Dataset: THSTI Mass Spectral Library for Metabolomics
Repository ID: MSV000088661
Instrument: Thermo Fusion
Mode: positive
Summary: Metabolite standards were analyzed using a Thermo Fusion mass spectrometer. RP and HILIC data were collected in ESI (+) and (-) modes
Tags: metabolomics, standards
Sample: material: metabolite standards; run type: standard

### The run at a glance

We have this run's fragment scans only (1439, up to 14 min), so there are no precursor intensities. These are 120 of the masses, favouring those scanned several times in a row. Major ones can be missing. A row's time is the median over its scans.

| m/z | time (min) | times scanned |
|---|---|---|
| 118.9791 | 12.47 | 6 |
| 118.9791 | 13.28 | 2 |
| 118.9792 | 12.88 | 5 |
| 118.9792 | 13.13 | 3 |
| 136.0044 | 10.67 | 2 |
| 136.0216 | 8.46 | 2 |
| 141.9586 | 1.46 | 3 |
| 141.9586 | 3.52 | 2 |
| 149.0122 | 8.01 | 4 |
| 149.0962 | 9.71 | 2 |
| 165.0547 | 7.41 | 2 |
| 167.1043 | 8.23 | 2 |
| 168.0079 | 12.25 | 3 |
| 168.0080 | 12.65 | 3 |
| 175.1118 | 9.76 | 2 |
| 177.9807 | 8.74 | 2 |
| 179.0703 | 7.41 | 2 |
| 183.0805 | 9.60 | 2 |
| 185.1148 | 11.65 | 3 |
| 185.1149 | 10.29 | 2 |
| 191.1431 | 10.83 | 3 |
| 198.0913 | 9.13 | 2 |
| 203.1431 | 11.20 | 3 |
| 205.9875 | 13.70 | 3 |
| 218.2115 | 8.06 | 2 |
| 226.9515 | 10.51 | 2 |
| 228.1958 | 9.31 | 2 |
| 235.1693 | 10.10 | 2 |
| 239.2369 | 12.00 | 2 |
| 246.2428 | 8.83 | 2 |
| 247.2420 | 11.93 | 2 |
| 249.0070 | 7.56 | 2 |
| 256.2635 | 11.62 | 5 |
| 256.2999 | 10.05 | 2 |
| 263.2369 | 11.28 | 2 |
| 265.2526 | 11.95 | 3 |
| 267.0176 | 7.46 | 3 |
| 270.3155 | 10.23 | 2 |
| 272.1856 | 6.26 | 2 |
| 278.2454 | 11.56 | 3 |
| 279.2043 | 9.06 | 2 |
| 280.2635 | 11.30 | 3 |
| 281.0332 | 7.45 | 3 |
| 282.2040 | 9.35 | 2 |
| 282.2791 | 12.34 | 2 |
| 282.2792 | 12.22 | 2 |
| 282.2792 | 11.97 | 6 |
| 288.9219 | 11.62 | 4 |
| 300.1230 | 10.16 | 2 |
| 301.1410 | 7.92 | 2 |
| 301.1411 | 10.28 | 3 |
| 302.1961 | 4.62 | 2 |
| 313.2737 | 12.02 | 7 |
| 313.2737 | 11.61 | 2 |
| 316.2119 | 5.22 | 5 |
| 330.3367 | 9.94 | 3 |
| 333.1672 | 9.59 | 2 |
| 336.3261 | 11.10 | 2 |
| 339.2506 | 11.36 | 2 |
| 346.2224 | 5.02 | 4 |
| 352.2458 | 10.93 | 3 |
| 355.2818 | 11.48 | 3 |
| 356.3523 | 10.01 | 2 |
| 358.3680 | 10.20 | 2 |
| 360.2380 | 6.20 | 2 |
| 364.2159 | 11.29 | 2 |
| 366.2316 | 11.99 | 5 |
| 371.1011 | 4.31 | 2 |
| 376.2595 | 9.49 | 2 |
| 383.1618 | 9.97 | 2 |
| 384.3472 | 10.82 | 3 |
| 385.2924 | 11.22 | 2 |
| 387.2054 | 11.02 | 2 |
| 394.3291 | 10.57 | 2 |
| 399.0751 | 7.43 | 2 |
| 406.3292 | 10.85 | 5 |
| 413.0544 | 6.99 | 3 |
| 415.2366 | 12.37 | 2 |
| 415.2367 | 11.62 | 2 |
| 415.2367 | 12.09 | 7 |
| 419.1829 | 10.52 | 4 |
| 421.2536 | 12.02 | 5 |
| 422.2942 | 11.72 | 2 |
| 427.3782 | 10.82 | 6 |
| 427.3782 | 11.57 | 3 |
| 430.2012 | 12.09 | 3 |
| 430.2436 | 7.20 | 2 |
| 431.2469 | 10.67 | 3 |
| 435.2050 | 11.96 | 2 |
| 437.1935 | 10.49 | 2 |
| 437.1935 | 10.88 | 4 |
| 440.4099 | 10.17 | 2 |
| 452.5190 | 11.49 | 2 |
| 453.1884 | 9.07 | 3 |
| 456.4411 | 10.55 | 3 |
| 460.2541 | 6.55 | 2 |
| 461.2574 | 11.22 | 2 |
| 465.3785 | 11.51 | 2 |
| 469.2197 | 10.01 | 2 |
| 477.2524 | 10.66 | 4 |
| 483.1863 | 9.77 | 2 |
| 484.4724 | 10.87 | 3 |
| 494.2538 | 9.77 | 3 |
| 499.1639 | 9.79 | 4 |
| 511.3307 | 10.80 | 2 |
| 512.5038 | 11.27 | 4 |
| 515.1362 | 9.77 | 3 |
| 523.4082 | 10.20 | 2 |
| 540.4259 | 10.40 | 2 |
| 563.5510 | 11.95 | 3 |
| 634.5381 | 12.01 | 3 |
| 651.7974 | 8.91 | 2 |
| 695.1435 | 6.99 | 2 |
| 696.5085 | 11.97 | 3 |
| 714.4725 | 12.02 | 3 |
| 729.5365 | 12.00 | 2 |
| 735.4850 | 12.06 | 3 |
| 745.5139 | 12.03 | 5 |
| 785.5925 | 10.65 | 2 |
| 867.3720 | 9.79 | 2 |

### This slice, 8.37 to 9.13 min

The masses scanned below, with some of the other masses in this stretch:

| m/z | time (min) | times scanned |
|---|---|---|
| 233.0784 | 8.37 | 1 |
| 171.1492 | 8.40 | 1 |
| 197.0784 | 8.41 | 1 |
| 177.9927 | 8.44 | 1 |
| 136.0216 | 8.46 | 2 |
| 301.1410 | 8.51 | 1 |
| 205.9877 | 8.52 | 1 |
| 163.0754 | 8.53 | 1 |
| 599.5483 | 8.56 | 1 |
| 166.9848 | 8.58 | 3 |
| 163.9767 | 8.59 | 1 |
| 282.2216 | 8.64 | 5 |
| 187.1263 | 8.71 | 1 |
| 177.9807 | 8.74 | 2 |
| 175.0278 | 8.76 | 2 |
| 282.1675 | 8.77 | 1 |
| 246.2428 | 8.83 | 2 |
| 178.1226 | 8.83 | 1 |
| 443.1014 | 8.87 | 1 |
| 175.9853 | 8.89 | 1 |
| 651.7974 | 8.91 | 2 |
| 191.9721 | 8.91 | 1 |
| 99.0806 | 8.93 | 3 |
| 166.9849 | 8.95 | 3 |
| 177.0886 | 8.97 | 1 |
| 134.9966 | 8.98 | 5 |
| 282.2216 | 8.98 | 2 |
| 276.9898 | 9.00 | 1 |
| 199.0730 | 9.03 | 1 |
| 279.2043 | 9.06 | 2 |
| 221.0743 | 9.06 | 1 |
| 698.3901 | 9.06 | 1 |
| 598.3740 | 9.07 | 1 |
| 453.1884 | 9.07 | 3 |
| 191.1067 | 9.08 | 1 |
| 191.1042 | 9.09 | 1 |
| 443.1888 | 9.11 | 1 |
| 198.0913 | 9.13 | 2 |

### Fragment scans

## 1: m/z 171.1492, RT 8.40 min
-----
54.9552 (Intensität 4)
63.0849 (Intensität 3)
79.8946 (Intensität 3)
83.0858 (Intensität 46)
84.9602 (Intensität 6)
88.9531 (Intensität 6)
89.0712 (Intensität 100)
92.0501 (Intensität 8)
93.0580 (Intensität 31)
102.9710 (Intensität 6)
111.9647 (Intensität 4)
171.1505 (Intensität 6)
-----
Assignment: Likely formula C9H18N2O ([M+H]+, ion C9H19N2O+). Confidence 0.89.
Possible structures for C9H18N2O [M+H]+ (probability):
2-amino-N-cyclohexylpropanamide, CC(N)C(=O)NC1CCCCC1: 8%
2-(methylamino)-N-(1-methylcyclopentyl)acetamide, CNCC(=O)NC1(C)CCCC1: 4%
1-Cyclohexyl-3-ethylurea, CCNC(=O)NC1CCCCC1: 4%
not listed: 84%
Peak assignments:
171.1505 precursor
93.0580 C6H7N+•
92.0501 C6H6N+
89.0712 C3H9N2O+ (loss of C6H10)
83.0858 C6H11+ (loss of C3H8N2O)

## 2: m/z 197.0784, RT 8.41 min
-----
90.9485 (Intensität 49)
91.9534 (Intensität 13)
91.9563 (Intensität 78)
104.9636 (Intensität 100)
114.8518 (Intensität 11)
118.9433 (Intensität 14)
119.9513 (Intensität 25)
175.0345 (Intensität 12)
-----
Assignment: Likely inorganic or metal-containing ion. This scan alone may not settle the call. Confidence 0.78.

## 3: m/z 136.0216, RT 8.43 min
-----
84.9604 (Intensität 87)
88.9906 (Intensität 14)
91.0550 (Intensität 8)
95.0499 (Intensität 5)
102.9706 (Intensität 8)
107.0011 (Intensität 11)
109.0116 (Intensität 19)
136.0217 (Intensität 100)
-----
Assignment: Ion formula probably C7H6NS+. This spectrum alone may not be enough to confirm it.

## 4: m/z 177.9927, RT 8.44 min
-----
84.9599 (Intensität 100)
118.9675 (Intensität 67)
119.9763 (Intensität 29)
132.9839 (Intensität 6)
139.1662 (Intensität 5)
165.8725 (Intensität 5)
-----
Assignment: Likely inorganic or metal-containing ion. Confidence 0.80.

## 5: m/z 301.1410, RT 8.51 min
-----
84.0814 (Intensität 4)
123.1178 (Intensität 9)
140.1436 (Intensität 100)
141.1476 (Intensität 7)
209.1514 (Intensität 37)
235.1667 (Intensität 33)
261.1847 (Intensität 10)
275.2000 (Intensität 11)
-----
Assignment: Composition C16H22NaO4+; not identified further. Another ion of the same compound would help confirm this. Some main peaks are unassigned, so the spectrum may be mixed.

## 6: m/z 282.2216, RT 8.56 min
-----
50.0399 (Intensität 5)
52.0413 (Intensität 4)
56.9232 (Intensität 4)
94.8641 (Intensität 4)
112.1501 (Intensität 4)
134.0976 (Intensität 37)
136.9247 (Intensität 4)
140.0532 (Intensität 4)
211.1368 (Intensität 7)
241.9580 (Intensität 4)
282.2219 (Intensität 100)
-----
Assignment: Likely formula C20H27N ([M+H]+, ion C20H28N+). Confidence 0.80.
Peak assignments:
282.2219 precursor
211.1368 C15H17N+•
134.0976 C9H12N+ (loss of C11H16)

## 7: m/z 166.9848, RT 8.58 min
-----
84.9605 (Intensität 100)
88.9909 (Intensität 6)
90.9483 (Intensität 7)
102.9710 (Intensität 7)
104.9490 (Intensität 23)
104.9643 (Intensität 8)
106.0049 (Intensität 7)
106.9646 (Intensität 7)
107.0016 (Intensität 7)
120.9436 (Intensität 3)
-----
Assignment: Likely inorganic or metal-containing ion. Confidence 0.80.

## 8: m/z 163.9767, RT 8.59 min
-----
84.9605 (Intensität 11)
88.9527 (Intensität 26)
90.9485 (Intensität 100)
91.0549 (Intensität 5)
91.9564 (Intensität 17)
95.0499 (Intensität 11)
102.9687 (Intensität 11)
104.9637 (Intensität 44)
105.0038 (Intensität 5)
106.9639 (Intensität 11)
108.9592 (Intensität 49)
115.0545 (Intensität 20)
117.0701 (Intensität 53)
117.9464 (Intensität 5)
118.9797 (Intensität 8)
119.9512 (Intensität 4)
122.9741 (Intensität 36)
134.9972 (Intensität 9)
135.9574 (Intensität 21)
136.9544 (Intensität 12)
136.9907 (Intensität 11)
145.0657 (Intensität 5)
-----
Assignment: Likely inorganic or metal-containing ion. Confidence 0.80.

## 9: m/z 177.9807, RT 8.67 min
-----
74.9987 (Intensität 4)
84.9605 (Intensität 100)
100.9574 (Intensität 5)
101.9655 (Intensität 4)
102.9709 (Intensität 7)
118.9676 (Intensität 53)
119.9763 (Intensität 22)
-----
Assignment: Likely inorganic or metal-containing ion. Confidence 0.80.

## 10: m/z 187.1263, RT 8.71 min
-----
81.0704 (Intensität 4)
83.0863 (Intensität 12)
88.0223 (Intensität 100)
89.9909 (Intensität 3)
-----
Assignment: [M+H]+ of C9H18N2S; best candidate, uncertain: 3-cyclohexyl-1,1-dimethylthiourea, CN(C)C(=S)NC1CCCCC1. Confidence 0.65.
Possible structures for C9H18N2S [M+H]+ (probability):
3-cyclohexyl-1,1-dimethylthiourea, CN(C)C(=S)NC1CCCCC1: 65%
not listed: 35%
Peak assignments:
88.0223 C3H6NS+ (loss of C6H13N)
83.0863 C6H11+ (loss of C3H8N2S)
81.0704 C6H9+ (loss of C3H10N2S)

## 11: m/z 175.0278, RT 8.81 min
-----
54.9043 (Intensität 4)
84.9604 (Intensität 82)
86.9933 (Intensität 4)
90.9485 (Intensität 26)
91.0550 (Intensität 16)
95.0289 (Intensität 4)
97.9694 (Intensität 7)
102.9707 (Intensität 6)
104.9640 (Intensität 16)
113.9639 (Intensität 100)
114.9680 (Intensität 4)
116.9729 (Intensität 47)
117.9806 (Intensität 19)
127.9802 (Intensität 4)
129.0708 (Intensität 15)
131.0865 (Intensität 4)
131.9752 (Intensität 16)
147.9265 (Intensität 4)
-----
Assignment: Likely inorganic or metal-containing ion. Confidence 0.80.

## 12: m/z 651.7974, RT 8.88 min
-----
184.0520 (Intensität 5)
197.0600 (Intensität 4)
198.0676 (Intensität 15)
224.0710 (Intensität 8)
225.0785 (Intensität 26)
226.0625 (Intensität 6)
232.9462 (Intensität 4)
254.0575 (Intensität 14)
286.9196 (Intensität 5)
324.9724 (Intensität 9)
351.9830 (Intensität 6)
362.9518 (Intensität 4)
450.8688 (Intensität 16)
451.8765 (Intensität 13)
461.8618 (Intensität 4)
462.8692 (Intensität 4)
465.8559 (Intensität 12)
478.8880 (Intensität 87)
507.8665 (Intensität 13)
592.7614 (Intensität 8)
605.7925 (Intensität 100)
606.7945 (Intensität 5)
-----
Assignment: Composition C24H14Br3ClNO2S+; not identified further.

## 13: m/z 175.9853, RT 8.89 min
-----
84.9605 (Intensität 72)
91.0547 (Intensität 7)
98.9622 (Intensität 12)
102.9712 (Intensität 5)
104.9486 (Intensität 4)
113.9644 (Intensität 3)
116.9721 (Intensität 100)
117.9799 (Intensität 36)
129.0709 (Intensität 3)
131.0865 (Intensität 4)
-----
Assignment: Likely inorganic or metal-containing ion. Confidence 0.80.

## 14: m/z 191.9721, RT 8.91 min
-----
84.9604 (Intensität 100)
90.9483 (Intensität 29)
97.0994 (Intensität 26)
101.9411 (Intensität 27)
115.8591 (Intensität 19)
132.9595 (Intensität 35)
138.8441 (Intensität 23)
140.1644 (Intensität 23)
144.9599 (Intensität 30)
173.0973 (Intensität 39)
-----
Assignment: Likely inorganic or metal-containing ion. Confidence 0.65.

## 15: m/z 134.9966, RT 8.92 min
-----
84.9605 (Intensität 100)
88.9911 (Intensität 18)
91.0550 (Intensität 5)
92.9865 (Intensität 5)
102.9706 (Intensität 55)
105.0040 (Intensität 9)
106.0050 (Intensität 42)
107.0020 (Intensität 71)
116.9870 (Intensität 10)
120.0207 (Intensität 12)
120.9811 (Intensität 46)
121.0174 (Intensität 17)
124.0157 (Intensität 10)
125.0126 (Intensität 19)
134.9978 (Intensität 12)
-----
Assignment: Likely calcium adduct ion: CaC2H7O4+. Confidence 0.91.

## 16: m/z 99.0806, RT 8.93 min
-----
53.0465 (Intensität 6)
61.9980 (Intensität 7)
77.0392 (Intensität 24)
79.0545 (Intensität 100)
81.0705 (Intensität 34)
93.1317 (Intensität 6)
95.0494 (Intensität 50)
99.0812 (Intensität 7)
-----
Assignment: Likely formula C6H10O ([M+H]+, ion C6H11O+).

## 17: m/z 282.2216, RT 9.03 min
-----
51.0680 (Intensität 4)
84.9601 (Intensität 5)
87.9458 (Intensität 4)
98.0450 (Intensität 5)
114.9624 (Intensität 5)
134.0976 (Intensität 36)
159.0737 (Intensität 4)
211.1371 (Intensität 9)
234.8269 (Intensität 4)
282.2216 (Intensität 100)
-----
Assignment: Composition C20H28N+; not identified further. This scan alone may not settle the call.

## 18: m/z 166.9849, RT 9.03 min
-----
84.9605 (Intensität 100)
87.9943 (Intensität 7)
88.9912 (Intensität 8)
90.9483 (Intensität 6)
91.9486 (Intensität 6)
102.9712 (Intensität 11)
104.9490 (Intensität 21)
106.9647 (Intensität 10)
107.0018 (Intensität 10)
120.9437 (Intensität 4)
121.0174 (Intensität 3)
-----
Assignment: Likely inorganic or metal-containing ion. Confidence 0.80.

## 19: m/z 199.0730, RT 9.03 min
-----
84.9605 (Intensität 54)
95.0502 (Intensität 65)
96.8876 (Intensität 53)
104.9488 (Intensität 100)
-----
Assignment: Ion formula probably C11H12NaO2+. Another ion of the same compound would help confirm this. Some main peaks are unassigned, so the spectrum may be mixed.

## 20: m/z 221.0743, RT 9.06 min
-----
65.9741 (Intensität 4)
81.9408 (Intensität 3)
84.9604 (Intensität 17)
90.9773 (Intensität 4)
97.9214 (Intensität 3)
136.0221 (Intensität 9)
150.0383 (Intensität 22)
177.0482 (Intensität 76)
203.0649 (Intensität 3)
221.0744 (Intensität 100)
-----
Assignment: [M+H]+ of C11H12N2OS; best candidate, uncertain: 2-(4-Morpholinyl)benzothiazole, c1ccc2sc(N3CCOCC3)nc2c1. Confidence 0.59. Likely class: Benzothiazoles.
Possible structures for C11H12N2OS [M+H]+ (probability):
2-(4-Morpholinyl)benzothiazole, c1ccc2sc(N3CCOCC3)nc2c1: 59%
not listed: 41%
Peak assignments:
221.0744 precursor
203.0649 C11H11N2S+ (loss of H2O)
177.0482 C9H9N2S+ (loss of C2H4O)
150.0383 C8H8NS+ (loss of C3H5NO)
136.0221 C7H6NS+ (loss of C4H7NO)

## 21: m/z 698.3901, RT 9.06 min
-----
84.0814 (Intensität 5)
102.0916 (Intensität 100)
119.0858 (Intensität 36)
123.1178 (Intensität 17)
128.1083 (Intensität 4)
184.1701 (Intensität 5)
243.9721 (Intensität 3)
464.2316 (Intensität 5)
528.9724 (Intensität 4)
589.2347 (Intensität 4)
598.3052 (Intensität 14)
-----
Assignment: By mass alone: 119.0858 C9H11+, 102.0916 C5H12NO+, 84.0814 C5H10N+. No formula scored well. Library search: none.

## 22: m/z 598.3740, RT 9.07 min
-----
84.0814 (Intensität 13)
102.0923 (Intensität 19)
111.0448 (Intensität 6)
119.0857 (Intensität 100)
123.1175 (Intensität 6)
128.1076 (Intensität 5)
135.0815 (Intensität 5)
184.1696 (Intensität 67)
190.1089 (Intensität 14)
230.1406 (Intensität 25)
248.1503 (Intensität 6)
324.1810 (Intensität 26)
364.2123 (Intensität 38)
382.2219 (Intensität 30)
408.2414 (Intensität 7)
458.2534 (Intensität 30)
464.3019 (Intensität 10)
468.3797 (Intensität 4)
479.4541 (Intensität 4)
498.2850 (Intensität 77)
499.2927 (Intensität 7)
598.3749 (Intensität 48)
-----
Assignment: By mass alone: 128.1076 C7H14NO+, 123.1175 C9H15+, 119.0857 C9H11+, 111.0448 C6H7O2+, 84.0814 C5H10N+. No formula scored well. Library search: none.

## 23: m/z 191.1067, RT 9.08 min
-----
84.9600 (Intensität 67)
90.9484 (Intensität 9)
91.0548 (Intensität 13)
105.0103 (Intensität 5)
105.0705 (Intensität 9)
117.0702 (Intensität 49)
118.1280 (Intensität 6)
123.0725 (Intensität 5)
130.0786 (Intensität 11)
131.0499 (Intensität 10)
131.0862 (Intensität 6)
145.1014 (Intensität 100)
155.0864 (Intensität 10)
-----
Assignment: Likely formula C12H14O2 ([M+H]+, ion C12H15O2+). Confidence 0.89.
Possible structures for C12H14O2 [M+H]+ (probability):
Butylphthalide, CCCCC1OC(=O)c2ccccc21: 19%
not listed: 81%
Peak assignments:
155.0864 C12H11+ (loss of 2 H2O)
145.1014 C11H13+ (loss of CH2O2)
131.0862 C10H11+ (loss of C2H4O2)
131.0499 C9H7O+ (loss of C3H8O)
130.0786 C10H10+•
117.0702 C9H9+ (loss of C3H6O2)
105.0705 C8H9+ (loss of C4H6O2)
91.0548 C7H7+ (loss of C5H8O2)

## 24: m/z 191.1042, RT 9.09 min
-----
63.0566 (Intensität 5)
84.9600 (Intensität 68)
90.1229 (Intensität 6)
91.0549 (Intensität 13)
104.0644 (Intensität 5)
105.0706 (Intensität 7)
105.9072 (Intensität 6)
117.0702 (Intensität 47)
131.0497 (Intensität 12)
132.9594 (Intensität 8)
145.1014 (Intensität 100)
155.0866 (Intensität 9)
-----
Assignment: Composition C10H16NaO2+; not identified further. Another ion of the same compound would help confirm this.

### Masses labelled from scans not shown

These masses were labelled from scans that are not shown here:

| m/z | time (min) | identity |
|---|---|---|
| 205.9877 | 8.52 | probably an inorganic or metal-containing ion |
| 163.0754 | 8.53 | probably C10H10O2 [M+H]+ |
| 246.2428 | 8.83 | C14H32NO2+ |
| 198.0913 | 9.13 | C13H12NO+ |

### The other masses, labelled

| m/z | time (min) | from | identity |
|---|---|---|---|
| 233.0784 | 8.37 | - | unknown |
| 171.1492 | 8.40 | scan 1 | probably C9H18N2O [M+H]+ |
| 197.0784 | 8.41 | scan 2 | probably an inorganic or metal-containing ion |
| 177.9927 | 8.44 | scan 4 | probably an inorganic or metal-containing ion |
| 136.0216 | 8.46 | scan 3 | tentatively C7H6NS+ |
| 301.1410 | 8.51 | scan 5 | probably C16H22NaO4+ (the spectrum may be mixed) |
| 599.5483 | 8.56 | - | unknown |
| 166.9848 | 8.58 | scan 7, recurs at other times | probably an inorganic or metal-containing ion (perhaps background, or a peak's tail) |
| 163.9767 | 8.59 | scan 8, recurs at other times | probably an inorganic or metal-containing ion (perhaps background, or a peak's tail) |
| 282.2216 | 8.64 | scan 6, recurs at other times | probably C20H27N [M+H]+ (perhaps background, or a peak's tail) |
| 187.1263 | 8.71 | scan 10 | tentatively 3-cyclohexyl-1,1-dimethylthiourea, C9H18N2S [M+H]+ |
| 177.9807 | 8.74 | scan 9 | probably an inorganic or metal-containing ion |
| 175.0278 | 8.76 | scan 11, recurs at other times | probably an inorganic or metal-containing ion (perhaps background, or a peak's tail) |
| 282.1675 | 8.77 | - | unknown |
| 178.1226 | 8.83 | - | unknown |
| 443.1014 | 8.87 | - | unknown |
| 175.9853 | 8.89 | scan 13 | probably an inorganic or metal-containing ion |
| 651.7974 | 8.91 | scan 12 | probably C24H14Br3ClNO2S+ |
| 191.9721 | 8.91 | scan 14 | probably an inorganic or metal-containing ion |
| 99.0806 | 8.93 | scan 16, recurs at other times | probably C6H10O [M+H]+ (perhaps background, or a peak's tail) |
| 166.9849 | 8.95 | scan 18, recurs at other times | probably an inorganic or metal-containing ion (perhaps background, or a peak's tail) |
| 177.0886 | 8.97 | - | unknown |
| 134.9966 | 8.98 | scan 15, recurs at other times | probably a calcium adduct ion (perhaps background, or a peak's tail) |
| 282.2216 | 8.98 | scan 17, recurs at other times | probably C20H28N+ (perhaps background, or a peak's tail) |
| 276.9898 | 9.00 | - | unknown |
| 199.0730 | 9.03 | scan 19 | tentatively C11H12NaO2+ (the spectrum may be mixed) |
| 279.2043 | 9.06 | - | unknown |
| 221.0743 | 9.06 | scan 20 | tentatively 2-(4-Morpholinyl)benzothiazole, C11H12N2OS [M+H]+, usually a lab contaminant |
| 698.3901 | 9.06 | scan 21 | unknown |
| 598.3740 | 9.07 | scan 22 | unknown |
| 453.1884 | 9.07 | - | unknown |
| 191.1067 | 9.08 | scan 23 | probably C12H14O2 [M+H]+ |
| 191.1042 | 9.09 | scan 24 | probably C10H16NaO2+ |
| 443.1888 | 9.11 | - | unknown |